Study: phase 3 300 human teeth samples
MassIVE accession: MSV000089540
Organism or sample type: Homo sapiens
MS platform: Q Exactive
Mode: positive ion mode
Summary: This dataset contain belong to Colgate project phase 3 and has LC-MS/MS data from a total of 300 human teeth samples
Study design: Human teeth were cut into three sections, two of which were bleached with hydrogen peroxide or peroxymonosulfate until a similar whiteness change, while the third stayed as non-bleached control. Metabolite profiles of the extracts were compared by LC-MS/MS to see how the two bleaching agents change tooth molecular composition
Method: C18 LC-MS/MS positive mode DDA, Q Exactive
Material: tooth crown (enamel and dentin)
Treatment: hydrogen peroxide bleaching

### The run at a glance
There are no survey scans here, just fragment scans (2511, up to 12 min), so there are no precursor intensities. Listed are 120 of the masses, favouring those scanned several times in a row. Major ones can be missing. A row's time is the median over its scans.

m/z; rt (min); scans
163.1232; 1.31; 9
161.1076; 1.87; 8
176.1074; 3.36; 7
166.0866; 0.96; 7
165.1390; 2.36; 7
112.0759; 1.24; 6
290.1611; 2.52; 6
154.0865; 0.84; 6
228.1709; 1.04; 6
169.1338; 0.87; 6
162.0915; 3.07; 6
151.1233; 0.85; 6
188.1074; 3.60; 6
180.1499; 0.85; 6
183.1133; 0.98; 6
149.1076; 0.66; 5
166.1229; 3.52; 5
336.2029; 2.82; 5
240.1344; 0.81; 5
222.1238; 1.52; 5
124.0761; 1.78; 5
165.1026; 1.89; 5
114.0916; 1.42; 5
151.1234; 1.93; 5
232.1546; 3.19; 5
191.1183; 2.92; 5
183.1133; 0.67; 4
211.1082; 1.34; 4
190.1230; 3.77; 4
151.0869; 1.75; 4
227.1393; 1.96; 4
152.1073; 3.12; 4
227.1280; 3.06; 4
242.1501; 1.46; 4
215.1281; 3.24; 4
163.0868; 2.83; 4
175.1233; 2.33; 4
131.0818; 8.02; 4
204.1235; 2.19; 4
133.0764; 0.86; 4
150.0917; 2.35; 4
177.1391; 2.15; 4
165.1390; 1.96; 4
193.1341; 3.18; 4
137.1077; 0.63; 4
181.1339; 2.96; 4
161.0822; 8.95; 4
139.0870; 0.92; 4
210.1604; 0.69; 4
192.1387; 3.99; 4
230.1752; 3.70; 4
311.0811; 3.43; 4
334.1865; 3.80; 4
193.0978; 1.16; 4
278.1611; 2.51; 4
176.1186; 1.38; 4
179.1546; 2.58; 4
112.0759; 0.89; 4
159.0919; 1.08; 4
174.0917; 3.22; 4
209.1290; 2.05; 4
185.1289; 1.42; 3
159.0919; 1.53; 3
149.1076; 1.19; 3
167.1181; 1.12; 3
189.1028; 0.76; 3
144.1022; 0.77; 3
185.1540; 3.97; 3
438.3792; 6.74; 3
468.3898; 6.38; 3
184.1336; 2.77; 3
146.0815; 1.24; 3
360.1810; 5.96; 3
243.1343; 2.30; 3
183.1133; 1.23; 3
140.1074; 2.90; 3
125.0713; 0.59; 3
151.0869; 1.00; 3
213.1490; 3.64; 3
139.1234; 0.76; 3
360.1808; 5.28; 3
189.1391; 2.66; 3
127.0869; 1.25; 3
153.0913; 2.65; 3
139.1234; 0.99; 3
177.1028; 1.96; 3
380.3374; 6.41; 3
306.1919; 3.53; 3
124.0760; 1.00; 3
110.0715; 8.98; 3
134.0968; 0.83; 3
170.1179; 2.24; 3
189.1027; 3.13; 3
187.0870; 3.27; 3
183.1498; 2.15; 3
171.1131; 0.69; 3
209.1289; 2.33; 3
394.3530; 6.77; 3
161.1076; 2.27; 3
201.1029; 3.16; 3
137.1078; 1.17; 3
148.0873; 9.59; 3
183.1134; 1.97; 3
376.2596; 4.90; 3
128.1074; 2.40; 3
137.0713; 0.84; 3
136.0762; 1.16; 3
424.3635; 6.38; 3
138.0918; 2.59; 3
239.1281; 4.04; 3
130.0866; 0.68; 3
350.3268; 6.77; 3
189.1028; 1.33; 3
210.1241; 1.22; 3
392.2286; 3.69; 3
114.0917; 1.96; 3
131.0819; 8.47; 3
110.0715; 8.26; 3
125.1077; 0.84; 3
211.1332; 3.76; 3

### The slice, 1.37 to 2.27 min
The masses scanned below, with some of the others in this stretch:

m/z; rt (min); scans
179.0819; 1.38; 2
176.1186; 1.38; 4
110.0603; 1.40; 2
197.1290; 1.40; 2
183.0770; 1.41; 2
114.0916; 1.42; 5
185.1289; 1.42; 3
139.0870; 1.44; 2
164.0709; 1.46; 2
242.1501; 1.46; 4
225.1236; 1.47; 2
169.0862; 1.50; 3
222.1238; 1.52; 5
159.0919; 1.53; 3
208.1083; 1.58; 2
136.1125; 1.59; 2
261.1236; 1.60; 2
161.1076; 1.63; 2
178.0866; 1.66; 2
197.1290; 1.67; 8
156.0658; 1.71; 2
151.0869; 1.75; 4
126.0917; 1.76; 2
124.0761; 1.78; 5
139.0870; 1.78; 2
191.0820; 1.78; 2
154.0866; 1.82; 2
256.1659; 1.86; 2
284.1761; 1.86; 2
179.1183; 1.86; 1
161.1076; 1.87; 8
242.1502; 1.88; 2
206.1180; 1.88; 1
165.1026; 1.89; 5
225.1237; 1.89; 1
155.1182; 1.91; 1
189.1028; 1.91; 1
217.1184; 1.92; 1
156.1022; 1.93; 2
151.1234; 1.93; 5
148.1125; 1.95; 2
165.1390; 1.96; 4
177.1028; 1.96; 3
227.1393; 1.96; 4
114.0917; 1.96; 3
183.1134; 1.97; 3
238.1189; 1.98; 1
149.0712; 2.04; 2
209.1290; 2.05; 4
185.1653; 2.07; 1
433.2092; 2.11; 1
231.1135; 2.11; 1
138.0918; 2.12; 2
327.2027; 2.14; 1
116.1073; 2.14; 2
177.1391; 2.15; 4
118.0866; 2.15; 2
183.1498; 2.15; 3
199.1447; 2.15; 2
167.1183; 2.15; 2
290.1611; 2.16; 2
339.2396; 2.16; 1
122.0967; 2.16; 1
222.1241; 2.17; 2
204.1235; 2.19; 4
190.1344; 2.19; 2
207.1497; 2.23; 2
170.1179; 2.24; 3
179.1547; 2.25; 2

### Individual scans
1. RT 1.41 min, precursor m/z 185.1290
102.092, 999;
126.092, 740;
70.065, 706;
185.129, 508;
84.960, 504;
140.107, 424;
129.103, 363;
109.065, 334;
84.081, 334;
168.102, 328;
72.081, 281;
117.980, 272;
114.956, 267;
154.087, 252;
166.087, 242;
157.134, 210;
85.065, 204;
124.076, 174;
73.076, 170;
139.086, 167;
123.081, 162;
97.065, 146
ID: The ion is C9H17N2O2+. Estimated probability 0.99.
Fragment ions:
  70.065 C4H8N+
  72.081 C4H10N+
  73.076 C3H9N2+
  84.081 C5H10N+
  85.065 C5H9O+
  97.065 C6H9O+ (loss of C3H8N2O)
  102.092 C5H12NO+ (loss of C4H5NO)
  109.065 C7H9O+ (loss of C2H8N2O)
  123.081 C8H11O+ (loss of CH6N2O)
  124.076 C7H10NO+ (loss of C2H7NO)
  126.092 C7H12NO+ (loss of C2H5NO)
  129.103 C6H13N2O+ (loss of C3H4O)
  139.086 C7H11N2O+ (loss of C2H6O)
  140.107 C8H14NO+ (loss of CH3NO)
  154.087 C8H12NO2+ (loss of CH5N)
  157.134 C8H17N2O+ (loss of CO)
  168.102 C9H14NO2+ (loss of NH3)
  185.129 C9H17N2O2+ (precursor)

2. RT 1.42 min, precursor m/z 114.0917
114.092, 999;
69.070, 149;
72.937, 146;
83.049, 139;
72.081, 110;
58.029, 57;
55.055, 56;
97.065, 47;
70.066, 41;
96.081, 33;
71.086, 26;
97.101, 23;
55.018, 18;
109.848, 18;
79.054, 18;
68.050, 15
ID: [M+H]+ of C6H11NO; best candidate, uncertain: Caprolactam, OC1=NCCCCC1. Estimated probability 0.55.
Possible structures for C6H11NO [M+H]+ (probability):
  Caprolactam, OC1=NCCCCC1 (55%)
  none of these (45%)
Fragment ions:
  55.018 C3H3O+ (loss of C3H9N)
  55.055 C4H7+ (loss of C2H5NO)
  58.029 C2H4NO+ (loss of C4H8)
  68.050 C4H6N+ (loss of C2H6O)
  69.070 C5H9+ (loss of CH3NO)
  70.066 C4H8N+ (loss of C2H4O)
  71.086 C5H11+ (loss of HNCO)
  72.081 C4H10N+ (loss of C2H2O)
  79.054 C6H7+ (loss of H2O + NH3)
  83.049 C5H7O+ (loss of CH5N)
  96.081 C6H10N+ (loss of H2O)
  97.065 C6H9O+ (loss of NH3)
  114.092 C6H12NO+ (precursor)

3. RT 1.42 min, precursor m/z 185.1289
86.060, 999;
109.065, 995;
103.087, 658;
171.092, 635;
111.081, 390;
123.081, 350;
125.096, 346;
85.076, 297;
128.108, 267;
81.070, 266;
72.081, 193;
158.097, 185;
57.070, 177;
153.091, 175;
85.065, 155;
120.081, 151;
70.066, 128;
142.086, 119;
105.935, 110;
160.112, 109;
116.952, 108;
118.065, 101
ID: The ion is C9H17N2O2+. This scan alone may not settle the call. Estimated probability 0.97.
Fragment ions:
  57.070 C4H9+
  70.066 C4H8N+
  72.081 C4H10N+
  81.070 C6H9+
  85.065 C5H9O+
  85.076 C4H9N2+
  86.060 C4H8NO+ (loss of C5H9NO)
  103.087 C4H11N2O+ (loss of C5H6O)
  109.065 C7H9O+ (loss of C2H8N2O)
  111.081 C7H11O+ (loss of C2H6N2O)
  118.065 C8H8N+
  120.081 C8H10N+
  123.081 C8H11O+ (loss of CH6N2O)
  125.096 C8H13O+ (loss of CH4N2O)
  128.108 C7H14NO+ (loss of C2H3NO)
  142.086 C7H12NO2+ (loss of C2H5N)

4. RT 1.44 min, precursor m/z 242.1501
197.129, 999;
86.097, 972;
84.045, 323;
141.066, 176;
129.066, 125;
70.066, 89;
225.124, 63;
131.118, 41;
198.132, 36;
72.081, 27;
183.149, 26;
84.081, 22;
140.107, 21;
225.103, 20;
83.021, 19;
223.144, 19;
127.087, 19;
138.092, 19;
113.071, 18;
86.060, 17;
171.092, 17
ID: [M+H]+ of C11H19N3O3; a weak lead is CC(C)CC1NC(=O)C(CCC(N)=O)NC1=O or something close to it. Estimated probability 0.51. Class: Carboxylic acids and derivatives.
Fragment ions:
  70.066 C4H8N+
  84.045 C4H6NO+
  86.097 C5H12N+
  129.066 C5H9N2O2+
  131.118 C6H15N2O+
  141.066 C6H9N2O2+
  197.129 C10H17N2O2+ (loss of CH3NO)
  225.124 C11H17N2O3+ (loss of NH3)

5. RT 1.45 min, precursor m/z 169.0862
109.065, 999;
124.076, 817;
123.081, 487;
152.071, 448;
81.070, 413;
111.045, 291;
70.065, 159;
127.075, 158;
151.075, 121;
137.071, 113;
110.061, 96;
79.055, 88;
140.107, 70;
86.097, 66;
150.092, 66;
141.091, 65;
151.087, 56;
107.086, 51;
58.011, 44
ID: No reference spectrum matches. No formula scored well. Losses from the precursor: H2O to 151.075, C2H2O to 127.075, CH2O2 to 123.081, C2H4O2 to 109.065. Fragments with one fitting formula: 141.091 C8H13O2+, 127.075 C7H11O2+, 124.076 C7H10NO+, 123.081 C8H11O+, 111.045 C6H7O2+, 110.061 C6H8NO+, 109.065 C7H9O+, 107.086 C8H11+, 81.070 C6H9+, 79.055 C6H7+.

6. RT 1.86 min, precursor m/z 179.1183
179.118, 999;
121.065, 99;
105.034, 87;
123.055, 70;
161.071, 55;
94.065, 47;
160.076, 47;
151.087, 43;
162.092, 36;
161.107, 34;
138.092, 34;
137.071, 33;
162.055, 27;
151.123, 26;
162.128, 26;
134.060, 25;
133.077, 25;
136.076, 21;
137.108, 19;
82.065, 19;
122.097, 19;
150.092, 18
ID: The ion is C10H15N2O+. Estimated probability 0.98.
Fragment ions:
  82.065 C5H8N+ (loss of C5H7NO)
  94.065 C6H8N+ (loss of C4H7NO)
  105.034 C7H5O+ (loss of C3H10N2)
  121.065 C8H9O+ (loss of C2H6N2)
  122.097 C8H12N+ (loss of C2H3NO)
  123.055 C6H7N2O+ (loss of C4H8)
  133.077 C8H9N2+ (loss of C2H6O)
  134.060 C8H8NO+ (loss of C2H7N)
  136.076 C8H10NO+ (loss of C2H5N)
  137.071 C7H9N2O+ (loss of C3H6)
  137.108 C8H13N2+ (loss of C2H2O)
  138.092 C8H12NO+ (loss of C2H3N)
  150.092 C9H12NO+ (loss of CH3N)
  151.087 C8H11N2O+ (loss of C2H4)
  151.123 C9H15N2+ (loss of CO)
  161.107 C10H13N2+ (loss of H2O)
  162.092 C10H12NO+ (loss of NH3)
  179.118 C10H15N2O+ (precursor)

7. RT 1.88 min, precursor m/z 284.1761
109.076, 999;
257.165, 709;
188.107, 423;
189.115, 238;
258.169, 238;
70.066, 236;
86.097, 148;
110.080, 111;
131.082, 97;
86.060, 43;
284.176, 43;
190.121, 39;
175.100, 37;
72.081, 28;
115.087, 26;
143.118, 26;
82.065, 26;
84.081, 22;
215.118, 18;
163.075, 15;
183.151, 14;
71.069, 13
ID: The ion is C17H22N3O+. Estimated probability 0.96.
Fragment ions:
  70.066 C4H8N+
  86.060 C4H8NO+
  86.097 C5H12N+
  109.076 C6H9N2+
  188.107 C12H14NO+ (loss of C5H8N2)
  189.115 C12H15NO+•
  257.165 C16H21N2O+ (loss of HCN)
  284.176 C17H22N3O+ (precursor)

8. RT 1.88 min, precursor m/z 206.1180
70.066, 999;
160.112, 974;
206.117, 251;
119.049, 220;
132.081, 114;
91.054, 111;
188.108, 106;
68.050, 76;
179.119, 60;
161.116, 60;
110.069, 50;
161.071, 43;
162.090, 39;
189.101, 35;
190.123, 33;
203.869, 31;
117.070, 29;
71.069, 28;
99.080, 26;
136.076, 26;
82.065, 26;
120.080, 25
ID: Ion C12H16NO2+, likely [M+H]+ of C12H15NO2; structure open. Estimated probability 0.97.
Possible structures for C12H15NO2 [M+H]+ (probability):
  (3-methylphenyl) pyrrolidine-2-carboxylate, Cc1cccc(OC(=O)C2CCCN2)c1 (5%)
  O=C(C1CCCN1)C(O)c1ccccc1 (in silico) (5%)
  none of these (90%)
Fragment ions:
  68.050 C4H6N+
  70.066 C4H8N+
  91.054 C7H7+
  119.049 C8H7O+ (loss of C4H9NO)
  132.081 C9H10N+ (loss of C3H6O2)
  160.112 C11H14N+ (loss of CH2O2)
  188.108 C12H14NO+ (loss of H2O)
  206.117 C12H16NO2+ (precursor)

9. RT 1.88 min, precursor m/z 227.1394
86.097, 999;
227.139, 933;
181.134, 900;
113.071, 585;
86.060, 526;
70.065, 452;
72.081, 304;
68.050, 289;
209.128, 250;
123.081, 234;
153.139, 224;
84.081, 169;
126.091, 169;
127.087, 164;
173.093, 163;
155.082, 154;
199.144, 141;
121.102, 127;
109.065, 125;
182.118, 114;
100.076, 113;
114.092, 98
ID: Ion C11H19N2O3+, likely [M+H]+ of C11H18N2O3; structure open. Estimated probability 0.98. Class: Carboxylic acids and derivatives.
Fragment ions:
  68.050 C4H6N+
  70.065 C4H8N+
  72.081 C4H10N+
  84.081 C5H10N+
  86.060 C4H8NO+
  86.097 C5H12N+
  100.076 C5H10NO+
  109.065 C7H9O+
  113.071 C5H9N2O+
  114.092 C6H12NO+
  121.102 C9H13+
  123.081 C8H11O+
  126.091 C7H12NO+
  127.087 C6H11N2O+
  153.139 C9H17N2+ (loss of C2H2O3)
  155.082 C7H11N2O2+ (loss of C4H8O)
  173.093 C7H13N2O3+ (loss of C4H6)
  181.134 C10H17N2O+ (loss of CH2O2)
  182.118 C10H16NO2+ (loss of CH3NO)
  199.144 C10H19N2O2+ (loss of CO)
  209.128 C11H17N2O2+ (loss of H2O)
  227.139 C11H19N2O3+ (precursor)

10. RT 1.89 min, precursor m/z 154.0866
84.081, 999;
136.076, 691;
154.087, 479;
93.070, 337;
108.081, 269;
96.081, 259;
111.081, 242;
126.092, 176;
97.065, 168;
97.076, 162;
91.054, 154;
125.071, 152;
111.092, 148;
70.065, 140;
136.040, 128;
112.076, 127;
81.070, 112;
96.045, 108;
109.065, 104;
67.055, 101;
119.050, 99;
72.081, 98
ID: The ion is C8H12NO2+. Estimated probability 1.00.
Fragment ions:
  67.055 C5H7+ (loss of C3H5NO2)
  70.065 C4H8N+ (loss of C4H4O2)
  72.081 C4H10N+ (loss of C4H2O2)
  81.070 C6H9+ (loss of C2H3NO2)
  84.081 C5H10N+ (loss of C3H2O2)
  91.054 C7H7+ (loss of CH5NO2)
  93.070 C7H9+ (loss of CH3NO2)
  96.045 C5H6NO+ (loss of C3H6O)
  96.081 C6H10N+ (loss of C2H2O2)
  97.065 C6H9O+ (loss of C2H3NO)
  108.081 C7H10N+ (loss of CH2O2)
  109.065 C7H9O+ (loss of CH3NO)
  111.081 C7H11O+ (loss of HNCO)
  112.076 C6H10NO+ (loss of C2H2O)
  119.050 C8H7O+ (loss of H2O + NH3)
  126.092 C7H12NO+ (loss of CO)
  136.076 C8H10NO+ (loss of H2O)
  154.087 C8H12NO2+ (precursor)

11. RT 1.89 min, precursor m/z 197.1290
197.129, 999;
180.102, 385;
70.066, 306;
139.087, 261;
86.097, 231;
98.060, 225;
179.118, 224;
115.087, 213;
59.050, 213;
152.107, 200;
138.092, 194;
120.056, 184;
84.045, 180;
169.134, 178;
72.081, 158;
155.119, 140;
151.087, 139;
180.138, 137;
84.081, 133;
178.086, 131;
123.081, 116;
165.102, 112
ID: Best ion formula, uncertain: C10H17N2O2+. Estimated probability 0.86.
Fragment ions:
  59.050 C3H7O+
  70.066 C4H8N+
  72.081 C4H10N+
  84.045 C4H6NO+
  84.081 C5H10N+
  86.097 C5H12N+
  98.060 C5H8NO+ (loss of C5H9NO)
  115.087 C5H11N2O+ (loss of C5H6O)
  123.081 C8H11O+ (loss of C2H6N2O)
  138.092 C8H12NO+ (loss of C2H5NO)
  139.087 C7H11N2O+ (loss of C3H6O)
  151.087 C8H11N2O+ (loss of C2H6O)
  152.107 C9H14NO+ (loss of CH3NO)
  155.119 C8H15N2O+ (loss of C2H2O)
  165.102 C9H13N2O+ (loss of CH4O)
  169.134 C9H17N2O+ (loss of CO)
  179.118 C10H15N2O+ (loss of H2O)
  180.102 C10H14NO2+ (loss of NH3)
  197.129 C10H17N2O2+ (precursor)

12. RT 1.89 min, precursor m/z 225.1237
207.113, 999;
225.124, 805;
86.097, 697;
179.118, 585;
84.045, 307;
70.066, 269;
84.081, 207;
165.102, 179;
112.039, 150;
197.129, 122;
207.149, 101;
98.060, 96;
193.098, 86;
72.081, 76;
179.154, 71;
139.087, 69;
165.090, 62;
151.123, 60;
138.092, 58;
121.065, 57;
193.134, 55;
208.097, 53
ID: The ion is C11H17N2O3+. Estimated probability 0.99.
Fragment ions:
  70.066 C4H8N+
  72.081 C4H10N+
  84.045 C4H6NO+
  84.081 C5H10N+
  86.097 C5H12N+
  98.060 C5H8NO+
  112.039 C5H6NO2+
  121.065 C8H9O+
  138.092 C8H12NO+ (loss of C3H5NO2)
  139.087 C7H11N2O+ (loss of C4H6O2)
  151.123 C9H15N2+ (loss of C2H2O3)
  165.102 C9H13N2O+ (loss of C2H4O2)
  179.118 C10H15N2O+ (loss of CH2O2)
  193.098 C10H13N2O2+ (loss of CH4O)
  197.129 C10H17N2O2+ (loss of CO)
  207.113 C11H15N2O2+ (loss of H2O)
  208.097 C11H14NO3+ (loss of NH3)
  225.124 C11H17N2O3+ (precursor)

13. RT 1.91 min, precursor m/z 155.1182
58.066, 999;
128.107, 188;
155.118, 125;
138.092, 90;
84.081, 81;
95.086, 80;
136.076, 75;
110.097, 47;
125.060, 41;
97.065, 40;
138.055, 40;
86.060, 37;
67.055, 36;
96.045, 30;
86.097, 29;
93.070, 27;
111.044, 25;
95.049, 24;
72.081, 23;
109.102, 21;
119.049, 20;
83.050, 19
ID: The ion is C8H15N2O+. Estimated probability 1.00.
Fragment ions:
  58.066 C3H8N+ (loss of C5H7NO)
  84.081 C5H10N+ (loss of C3H5NO)
  95.086 C7H11+ (loss of CH4N2O)
  97.065 C6H9O+ (loss of C2H6N2)
  110.097 C7H12N+ (loss of CH3NO)
  128.107 C7H14NO+ (loss of HCN)
  138.092 C8H12NO+ (loss of NH3)
  155.118 C8H15N2O+ (precursor)

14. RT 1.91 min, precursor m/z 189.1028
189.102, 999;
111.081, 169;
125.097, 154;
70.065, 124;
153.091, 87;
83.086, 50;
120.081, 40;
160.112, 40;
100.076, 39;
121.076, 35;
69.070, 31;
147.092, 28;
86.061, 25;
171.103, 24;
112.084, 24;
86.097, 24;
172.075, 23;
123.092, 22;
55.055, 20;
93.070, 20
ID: The ion is C11H13N2O+. Estimated probability 0.96.
Fragment ions:
  55.055 C4H7+
  69.070 C5H9+
  70.065 C4H8N+
  86.061 C4H8NO+
  93.070 C7H9+ (loss of C4H4N2O)
  100.076 C5H10NO+ (loss of C6H3N)
  111.081 C7H11O+ (loss of C4H2N2)
  120.081 C8H10N+ (loss of C3H3NO)
  121.076 C7H9N2+ (loss of C4H4O)
  123.092 C7H11N2+ (loss of C4H2O)
  147.092 C9H11N2+ (loss of C2H2O)
  172.075 C11H10NO+ (loss of NH3)
  189.102 C11H13N2O+ (precursor)

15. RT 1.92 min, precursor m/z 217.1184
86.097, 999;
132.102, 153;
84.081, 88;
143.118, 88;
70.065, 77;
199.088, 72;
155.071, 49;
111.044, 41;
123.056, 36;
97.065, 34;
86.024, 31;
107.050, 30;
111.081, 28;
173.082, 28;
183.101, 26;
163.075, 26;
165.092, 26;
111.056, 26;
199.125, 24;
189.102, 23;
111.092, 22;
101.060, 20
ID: Ion C9H17N2O4+, likely [M+H]+ of C9H16N2O4; structure open. Estimated probability 0.98. Class: Carboxylic acids and derivatives.
Possible structures for C9H16N2O4 [M+H]+ (probability):
  2-[(2-formamidoacetyl)amino]-4-methylpentanoic acid, CC(C)CC(NC(=O)CNC=O)C(=O)O (18%)
  none of these (82%)
Fragment ions:
  70.065 C4H8N+
  84.081 C5H10N+
  86.097 C5H12N+
  111.044 C6H7O2+
  132.102 C6H14NO2+ (loss of C3H3NO2)
  143.118 C7H15N2O+ (loss of C2H2O3)
  155.071 C8H11O3+ (loss of CH6N2O)

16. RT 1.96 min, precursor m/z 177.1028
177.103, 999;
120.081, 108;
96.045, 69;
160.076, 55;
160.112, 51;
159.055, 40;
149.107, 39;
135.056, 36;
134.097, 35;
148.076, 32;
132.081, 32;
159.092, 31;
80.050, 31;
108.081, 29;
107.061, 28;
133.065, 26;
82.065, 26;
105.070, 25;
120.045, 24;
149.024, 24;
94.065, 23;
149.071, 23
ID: The ion is C10H13N2O+. Estimated probability 0.98.
Fragment ions:
  80.050 C5H6N+ (loss of C5H7NO)
  82.065 C5H8N+ (loss of C5H5NO)
  94.065 C6H8N+ (loss of C4H5NO)
  96.045 C5H6NO+ (loss of C5H7N)
  105.070 C8H9+ (loss of C2H4N2O)
  107.061 C6H7N2+ (loss of C4H6O)
  108.081 C7H10N+ (loss of C3H3NO)
  120.045 C7H6NO+ (loss of C3H7N)
  120.081 C8H10N+ (loss of C2H3NO)
  132.081 C9H10N+ (loss of CH3NO)
  133.065 C9H9O+ (loss of CH4N2)
  134.097 C9H12N+ (loss of HNCO)
  135.056 C7H7N2O+ (loss of C3H6)
  148.076 C9H10NO+ (loss of CH3N)
  149.071 C8H9N2O+ (loss of C2H4)
  149.107 C9H13N2+ (loss of CO)
  159.092 C10H11N2+ (loss of H2O)
  160.076 C10H10NO+ (loss of NH3)
  177.103 C10H13N2O+ (precursor)

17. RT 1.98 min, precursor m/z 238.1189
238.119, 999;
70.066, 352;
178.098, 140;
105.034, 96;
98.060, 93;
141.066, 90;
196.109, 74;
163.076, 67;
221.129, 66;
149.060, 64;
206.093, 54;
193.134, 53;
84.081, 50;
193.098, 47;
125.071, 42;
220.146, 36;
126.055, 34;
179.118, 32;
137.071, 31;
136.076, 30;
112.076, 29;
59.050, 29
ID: The ion is C11H16N3O3+. Estimated probability 0.97.
Fragment ions:
  59.050 C3H7O+
  70.066 C4H8N+
  84.081 C5H10N+
  98.060 C5H8NO+
  105.034 C7H5O+
  112.076 C6H10NO+
  125.071 C6H9N2O+
  126.055 C6H8NO2+
  136.076 C8H10NO+
  137.071 C7H9N2O+
  141.066 C6H9N2O2+ (loss of C5H7NO)
  149.060 C9H9O2+ (loss of C2H7N3O)
  163.076 C10H11O2+ (loss of CH5N3O)
  178.098 C9H12N3O+ (loss of C2H4O2)
  179.118 C10H15N2O+ (loss of CHNO2)
  193.098 C10H13N2O2+ (loss of CH3NO)
  196.109 C9H14N3O2+ (loss of C2H2O)
  206.093 C10H12N3O2+ (loss of CH4O)
  238.119 C11H16N3O3+ (precursor)

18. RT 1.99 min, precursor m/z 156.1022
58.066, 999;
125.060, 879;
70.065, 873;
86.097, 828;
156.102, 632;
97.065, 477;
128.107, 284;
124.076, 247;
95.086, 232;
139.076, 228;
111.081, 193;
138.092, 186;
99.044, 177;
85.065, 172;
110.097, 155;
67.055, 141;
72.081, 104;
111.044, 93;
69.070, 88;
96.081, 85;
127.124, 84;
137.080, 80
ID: The ion is C8H14NO2+. Estimated probability 1.00.
Fragment ions:
  58.066 C3H8N+ (loss of C5H6O2)
  67.055 C5H7+ (loss of C3H7NO2)
  69.070 C5H9+ (loss of C3H5NO2)
  70.065 C4H8N+ (loss of C4H6O2)
  72.081 C4H10N+ (loss of C4H4O2)
  85.065 C5H9O+ (loss of C3H5NO)
  86.097 C5H12N+ (loss of C3H2O2)
  95.086 C7H11+ (loss of CH3NO2)
  96.081 C6H10N+ (loss of C2H4O2)
  97.065 C6H9O+ (loss of C2H5NO)
  99.044 C5H7O2+ (loss of C3H7N)
  110.097 C7H12N+ (loss of CH2O2)
  111.044 C6H7O2+ (loss of C2H7N)
  111.081 C7H11O+ (loss of CH3NO)
  124.076 C7H10NO+ (loss of CH4O)
  125.060 C7H9O2+ (loss of CH5N)
  128.107 C7H14NO+ (loss of CO)
  138.092 C8H12NO+ (loss of H2O)
  139.076 C8H11O2+ (loss of NH3)
  156.102 C8H14NO2+ (precursor)

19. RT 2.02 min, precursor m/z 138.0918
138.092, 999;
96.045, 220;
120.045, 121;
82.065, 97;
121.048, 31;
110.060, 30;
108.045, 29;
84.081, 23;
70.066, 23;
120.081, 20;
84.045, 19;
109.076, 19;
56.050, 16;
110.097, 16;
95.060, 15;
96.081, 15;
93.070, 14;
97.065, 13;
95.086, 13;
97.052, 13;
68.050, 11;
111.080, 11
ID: The ion is C8H12NO+. Estimated probability 1.00.
Fragment ions:
  56.050 C3H6N+ (loss of C5H6O)
  68.050 C4H6N+ (loss of C4H6O)
  70.066 C4H8N+ (loss of C4H4O)
  82.065 C5H8N+ (loss of C3H4O)
  84.045 C4H6NO+ (loss of C4H6)
  84.081 C5H10N+ (loss of C3H2O)
  93.070 C7H9+ (loss of CH3NO)
  95.086 C7H11+ (loss of HNCO)
  96.045 C5H6NO+ (loss of C3H6)
  96.081 C6H10N+ (loss of C2H2O)
  97.065 C6H9O+ (loss of C2H3N)
  108.045 C6H6NO+ (loss of C2H6)
  110.060 C6H8NO+ (loss of C2H4)
  110.097 C7H12N+ (loss of CO)
  111.080 C7H11O+ (loss of HCN)
  120.081 C8H10N+ (loss of H2O)
  138.092 C8H12NO+ (precursor)

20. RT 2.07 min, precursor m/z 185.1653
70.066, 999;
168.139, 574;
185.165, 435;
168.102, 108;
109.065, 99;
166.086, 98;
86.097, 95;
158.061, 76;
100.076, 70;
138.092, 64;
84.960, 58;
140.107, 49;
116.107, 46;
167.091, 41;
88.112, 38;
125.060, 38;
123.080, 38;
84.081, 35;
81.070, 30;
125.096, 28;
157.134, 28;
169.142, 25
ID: The ion is C10H21N2O+. Estimated probability 0.97.
Fragment ions:
  70.066 C4H8N+
  86.097 C5H12N+ (loss of C5H9NO)
  100.076 C5H10NO+ (loss of C5H11N)
  116.107 C6H14NO+ (loss of C4H7N)
  140.107 C8H14NO+ (loss of C2H7N)
  168.139 C10H18NO+ (loss of NH3)
  185.165 C10H21N2O+ (precursor)

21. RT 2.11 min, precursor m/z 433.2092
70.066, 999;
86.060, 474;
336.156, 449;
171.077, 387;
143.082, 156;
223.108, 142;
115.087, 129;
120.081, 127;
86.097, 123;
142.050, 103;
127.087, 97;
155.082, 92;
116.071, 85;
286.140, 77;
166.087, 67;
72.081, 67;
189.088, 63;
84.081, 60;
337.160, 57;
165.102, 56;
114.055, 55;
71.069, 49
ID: Ion C21H29N4O6+, likely [M+H]+ of C21H28N4O6; structure open. Estimated probability 0.99.
Possible structures for C21H28N4O6 [M+H]+ (probability):
  O=C(CNC(=O)C1CC(O)CN1C(=O)C1CCCN1)NC(Cc1ccccc1)C(=O)O (in silico) (21%)
  none of these (79%)
Fragment ions:
  70.066 C4H8N+
  72.081 C4H10N+
  84.081 C5H10N+
  86.060 C4H8NO+
  86.097 C5H12N+
  114.055 C5H8NO2+
  115.087 C5H11N2O+
  116.071 C5H10NO2+
  120.081 C8H10N+
  127.087 C6H11N2O+
  142.050 C6H8NO3+
  143.082 C6H11N2O2+
  155.082 C7H11N2O2+
  165.102 C9H13N2O+
  166.087 C9H12NO2+
  171.077 C7H11N2O3+
  189.088 C7H13N2O4+
  223.108 C11H15N2O3+
  286.140 C12H20N3O5+
  336.156 C16H22N3O5+ (loss of C5H7NO)

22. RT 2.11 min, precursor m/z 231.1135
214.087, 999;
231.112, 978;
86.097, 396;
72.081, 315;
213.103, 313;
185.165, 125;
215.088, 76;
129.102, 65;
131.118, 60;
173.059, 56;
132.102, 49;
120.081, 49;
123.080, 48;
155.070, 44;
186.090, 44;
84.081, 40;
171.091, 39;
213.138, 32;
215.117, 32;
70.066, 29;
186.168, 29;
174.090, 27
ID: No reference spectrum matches. Tentative formulas, best first: C13H15N2O2+ 0.94. Top candidate: [M+H]+ of C13H14N2O2. Assuming C13H15N2O2+: assigned product ions: 214.087 C13H12NO2+, 213.103 C13H13N2O+, 173.059 C11H9O2+, 123.080 C8H11O+, 120.081 C8H10N+, 72.081 C4H10N+. Losses from the precursor: NH3 to 214.087, H2O to 213.103.

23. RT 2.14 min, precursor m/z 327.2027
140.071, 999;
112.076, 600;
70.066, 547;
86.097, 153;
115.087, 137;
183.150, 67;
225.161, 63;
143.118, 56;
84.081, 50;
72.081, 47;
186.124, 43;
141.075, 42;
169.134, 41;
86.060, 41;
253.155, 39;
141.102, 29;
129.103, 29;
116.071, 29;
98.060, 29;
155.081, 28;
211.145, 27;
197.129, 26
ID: Ion C15H27N4O4+, likely [M+H]+ of C15H26N4O4; structure open. Estimated probability 0.99. Class: Polypeptides.
Fragment ions:
  70.066 C4H8N+
  72.081 C4H10N+
  84.081 C5H10N+
  86.060 C4H8NO+
  86.097 C5H12N+
  112.076 C6H10NO+
  115.087 C5H11N2O+
  140.071 C7H10NO2+
  143.118 C7H15N2O+
  169.134 C9H17N2O+
  183.150 C10H19N2O+
  186.124 C8H16N3O2+
  225.161 C12H21N2O2+

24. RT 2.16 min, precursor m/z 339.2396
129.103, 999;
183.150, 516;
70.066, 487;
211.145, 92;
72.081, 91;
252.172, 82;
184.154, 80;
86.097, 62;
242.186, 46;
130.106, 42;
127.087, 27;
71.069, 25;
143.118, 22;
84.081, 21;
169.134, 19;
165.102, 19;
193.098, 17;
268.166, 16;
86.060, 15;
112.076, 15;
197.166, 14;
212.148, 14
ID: Ion C17H31N4O3+, likely [M+H]+ of C17H30N4O3; structure open. Estimated probability 0.96. Class: Carboxylic acids and derivatives.
Fragment ions:
  70.066 C4H8N+
  72.081 C4H10N+
  86.097 C5H12N+
  129.103 C6H13N2O+
  183.150 C10H19N2O+
  211.145 C11H19N2O2+
  242.186 C12H24N3O2+ (loss of C5H7NO)
  252.172 C13H22N3O2+ (loss of C4H9NO)

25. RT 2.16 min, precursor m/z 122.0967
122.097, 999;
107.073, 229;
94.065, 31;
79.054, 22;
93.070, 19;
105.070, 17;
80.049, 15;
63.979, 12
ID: The ion is C8H12N+. Estimated probability 1.00.
Fragment ions:
  79.054 C6H7+ (loss of C2H5N)
  80.049 C5H6N+ (loss of C3H6)
  93.070 C7H9+ (loss of CH3N)
  94.065 C6H8N+ (loss of C2H4)
  105.070 C8H9+ (loss of NH3)
  107.073 C7H9N+•
  122.097 C8H12N+ (precursor)

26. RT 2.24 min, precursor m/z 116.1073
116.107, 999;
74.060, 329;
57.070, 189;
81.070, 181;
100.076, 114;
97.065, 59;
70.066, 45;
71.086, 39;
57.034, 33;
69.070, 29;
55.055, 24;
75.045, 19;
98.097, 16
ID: The ion is C6H14NO+. Estimated probability 1.00.
Fragment ions:
  55.055 C4H7+ (loss of C2H7NO)
  57.034 C3H5O+ (loss of C3H9N)
  57.070 C4H9+ (loss of C2H5NO)
  69.070 C5H9+ (loss of CH5NO)
  70.066 C4H8N+ (loss of C2H6O)
  71.086 C5H11+ (loss of CH3NO)
  74.060 C3H8NO+ (loss of C3H6)
  81.070 C6H9+ (loss of H2O + NH3)
  98.097 C6H12N+ (loss of H2O)
  100.076 C5H10NO+ (loss of CH4)
  116.107 C6H14NO+ (precursor)

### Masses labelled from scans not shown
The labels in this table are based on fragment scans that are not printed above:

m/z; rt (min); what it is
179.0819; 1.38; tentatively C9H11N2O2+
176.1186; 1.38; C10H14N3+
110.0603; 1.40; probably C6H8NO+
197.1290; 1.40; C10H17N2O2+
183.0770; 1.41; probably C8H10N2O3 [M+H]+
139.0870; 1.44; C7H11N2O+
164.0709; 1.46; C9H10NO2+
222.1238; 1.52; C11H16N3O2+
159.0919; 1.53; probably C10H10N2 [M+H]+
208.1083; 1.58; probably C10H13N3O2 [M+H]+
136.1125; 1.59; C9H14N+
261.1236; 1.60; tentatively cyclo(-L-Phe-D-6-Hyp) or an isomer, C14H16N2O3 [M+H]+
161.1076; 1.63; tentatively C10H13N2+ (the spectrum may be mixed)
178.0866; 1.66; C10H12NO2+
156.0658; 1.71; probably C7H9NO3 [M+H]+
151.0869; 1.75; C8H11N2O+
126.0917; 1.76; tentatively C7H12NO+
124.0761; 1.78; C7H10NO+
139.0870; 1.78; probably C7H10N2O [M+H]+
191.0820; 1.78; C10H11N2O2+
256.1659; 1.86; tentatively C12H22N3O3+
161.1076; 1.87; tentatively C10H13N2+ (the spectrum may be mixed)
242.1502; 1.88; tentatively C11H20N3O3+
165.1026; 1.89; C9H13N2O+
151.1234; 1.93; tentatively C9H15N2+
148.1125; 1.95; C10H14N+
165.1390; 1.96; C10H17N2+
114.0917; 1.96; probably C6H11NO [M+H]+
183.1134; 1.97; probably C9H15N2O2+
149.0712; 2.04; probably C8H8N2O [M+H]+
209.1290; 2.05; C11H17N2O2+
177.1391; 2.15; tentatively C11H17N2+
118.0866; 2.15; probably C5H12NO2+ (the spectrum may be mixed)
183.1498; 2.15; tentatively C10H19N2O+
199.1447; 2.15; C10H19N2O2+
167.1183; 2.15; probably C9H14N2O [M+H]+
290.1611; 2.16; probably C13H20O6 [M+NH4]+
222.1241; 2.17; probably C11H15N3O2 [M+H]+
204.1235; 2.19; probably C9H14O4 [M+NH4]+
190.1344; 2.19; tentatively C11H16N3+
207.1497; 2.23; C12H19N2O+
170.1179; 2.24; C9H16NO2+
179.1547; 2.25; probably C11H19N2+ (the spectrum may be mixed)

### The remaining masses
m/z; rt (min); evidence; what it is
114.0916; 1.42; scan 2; tentatively Caprolactam, C6H11NO [M+H]+, usually a lab contaminant
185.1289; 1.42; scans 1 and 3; C9H17N2O2+
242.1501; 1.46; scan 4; tentatively CC(C)CC1NC(=O)C(CCC(N)=O)NC1=O or an isomer, C11H19N3O3 [M+H]+
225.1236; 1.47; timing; probably [M+H-NH3]+ of the molecule that gives 242.1501 (tentatively CC(C)CC1NC(=O)C(CCC(N)=O)NC1=O or an isomer)
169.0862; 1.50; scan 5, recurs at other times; not assigned (perhaps background, or a peak's tail)
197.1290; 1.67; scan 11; tentatively C10H17N2O2+
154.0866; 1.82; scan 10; C8H12NO2+
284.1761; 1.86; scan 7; C17H22N3O+
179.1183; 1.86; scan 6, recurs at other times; C10H15N2O+ (perhaps background, or a peak's tail)
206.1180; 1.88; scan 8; probably C12H15NO2 [M+H]+
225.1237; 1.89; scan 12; C11H17N2O3+
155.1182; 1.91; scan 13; C8H15N2O+
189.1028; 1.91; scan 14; C11H13N2O+
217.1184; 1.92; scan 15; probably C9H16N2O4 [M+H]+
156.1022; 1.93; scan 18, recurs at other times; C8H14NO2+ (perhaps background, or a peak's tail)
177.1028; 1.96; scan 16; C10H13N2O+
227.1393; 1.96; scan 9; probably C11H18N2O3 [M+H]+
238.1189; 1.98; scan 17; C11H16N3O3+
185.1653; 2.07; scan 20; C10H21N2O+
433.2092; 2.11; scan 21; probably C21H28N4O6 [M+H]+
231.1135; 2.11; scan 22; not assigned
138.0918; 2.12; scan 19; C8H12NO+
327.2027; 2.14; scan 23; probably C15H26N4O4 [M+H]+
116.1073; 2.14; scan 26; C6H14NO+
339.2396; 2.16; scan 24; probably C17H30N4O3 [M+H]+
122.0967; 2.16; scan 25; C8H12N+

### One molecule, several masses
- At 1.46 min, 2 masses probably come from one molecule, tentatively CC(C)CC1NC(=O)C(CCC(N)=O)NC1=O or an isomer (C11H19N3O3): 242.1501 [M+H]+ and 225.1236 [M+H-NH3]+.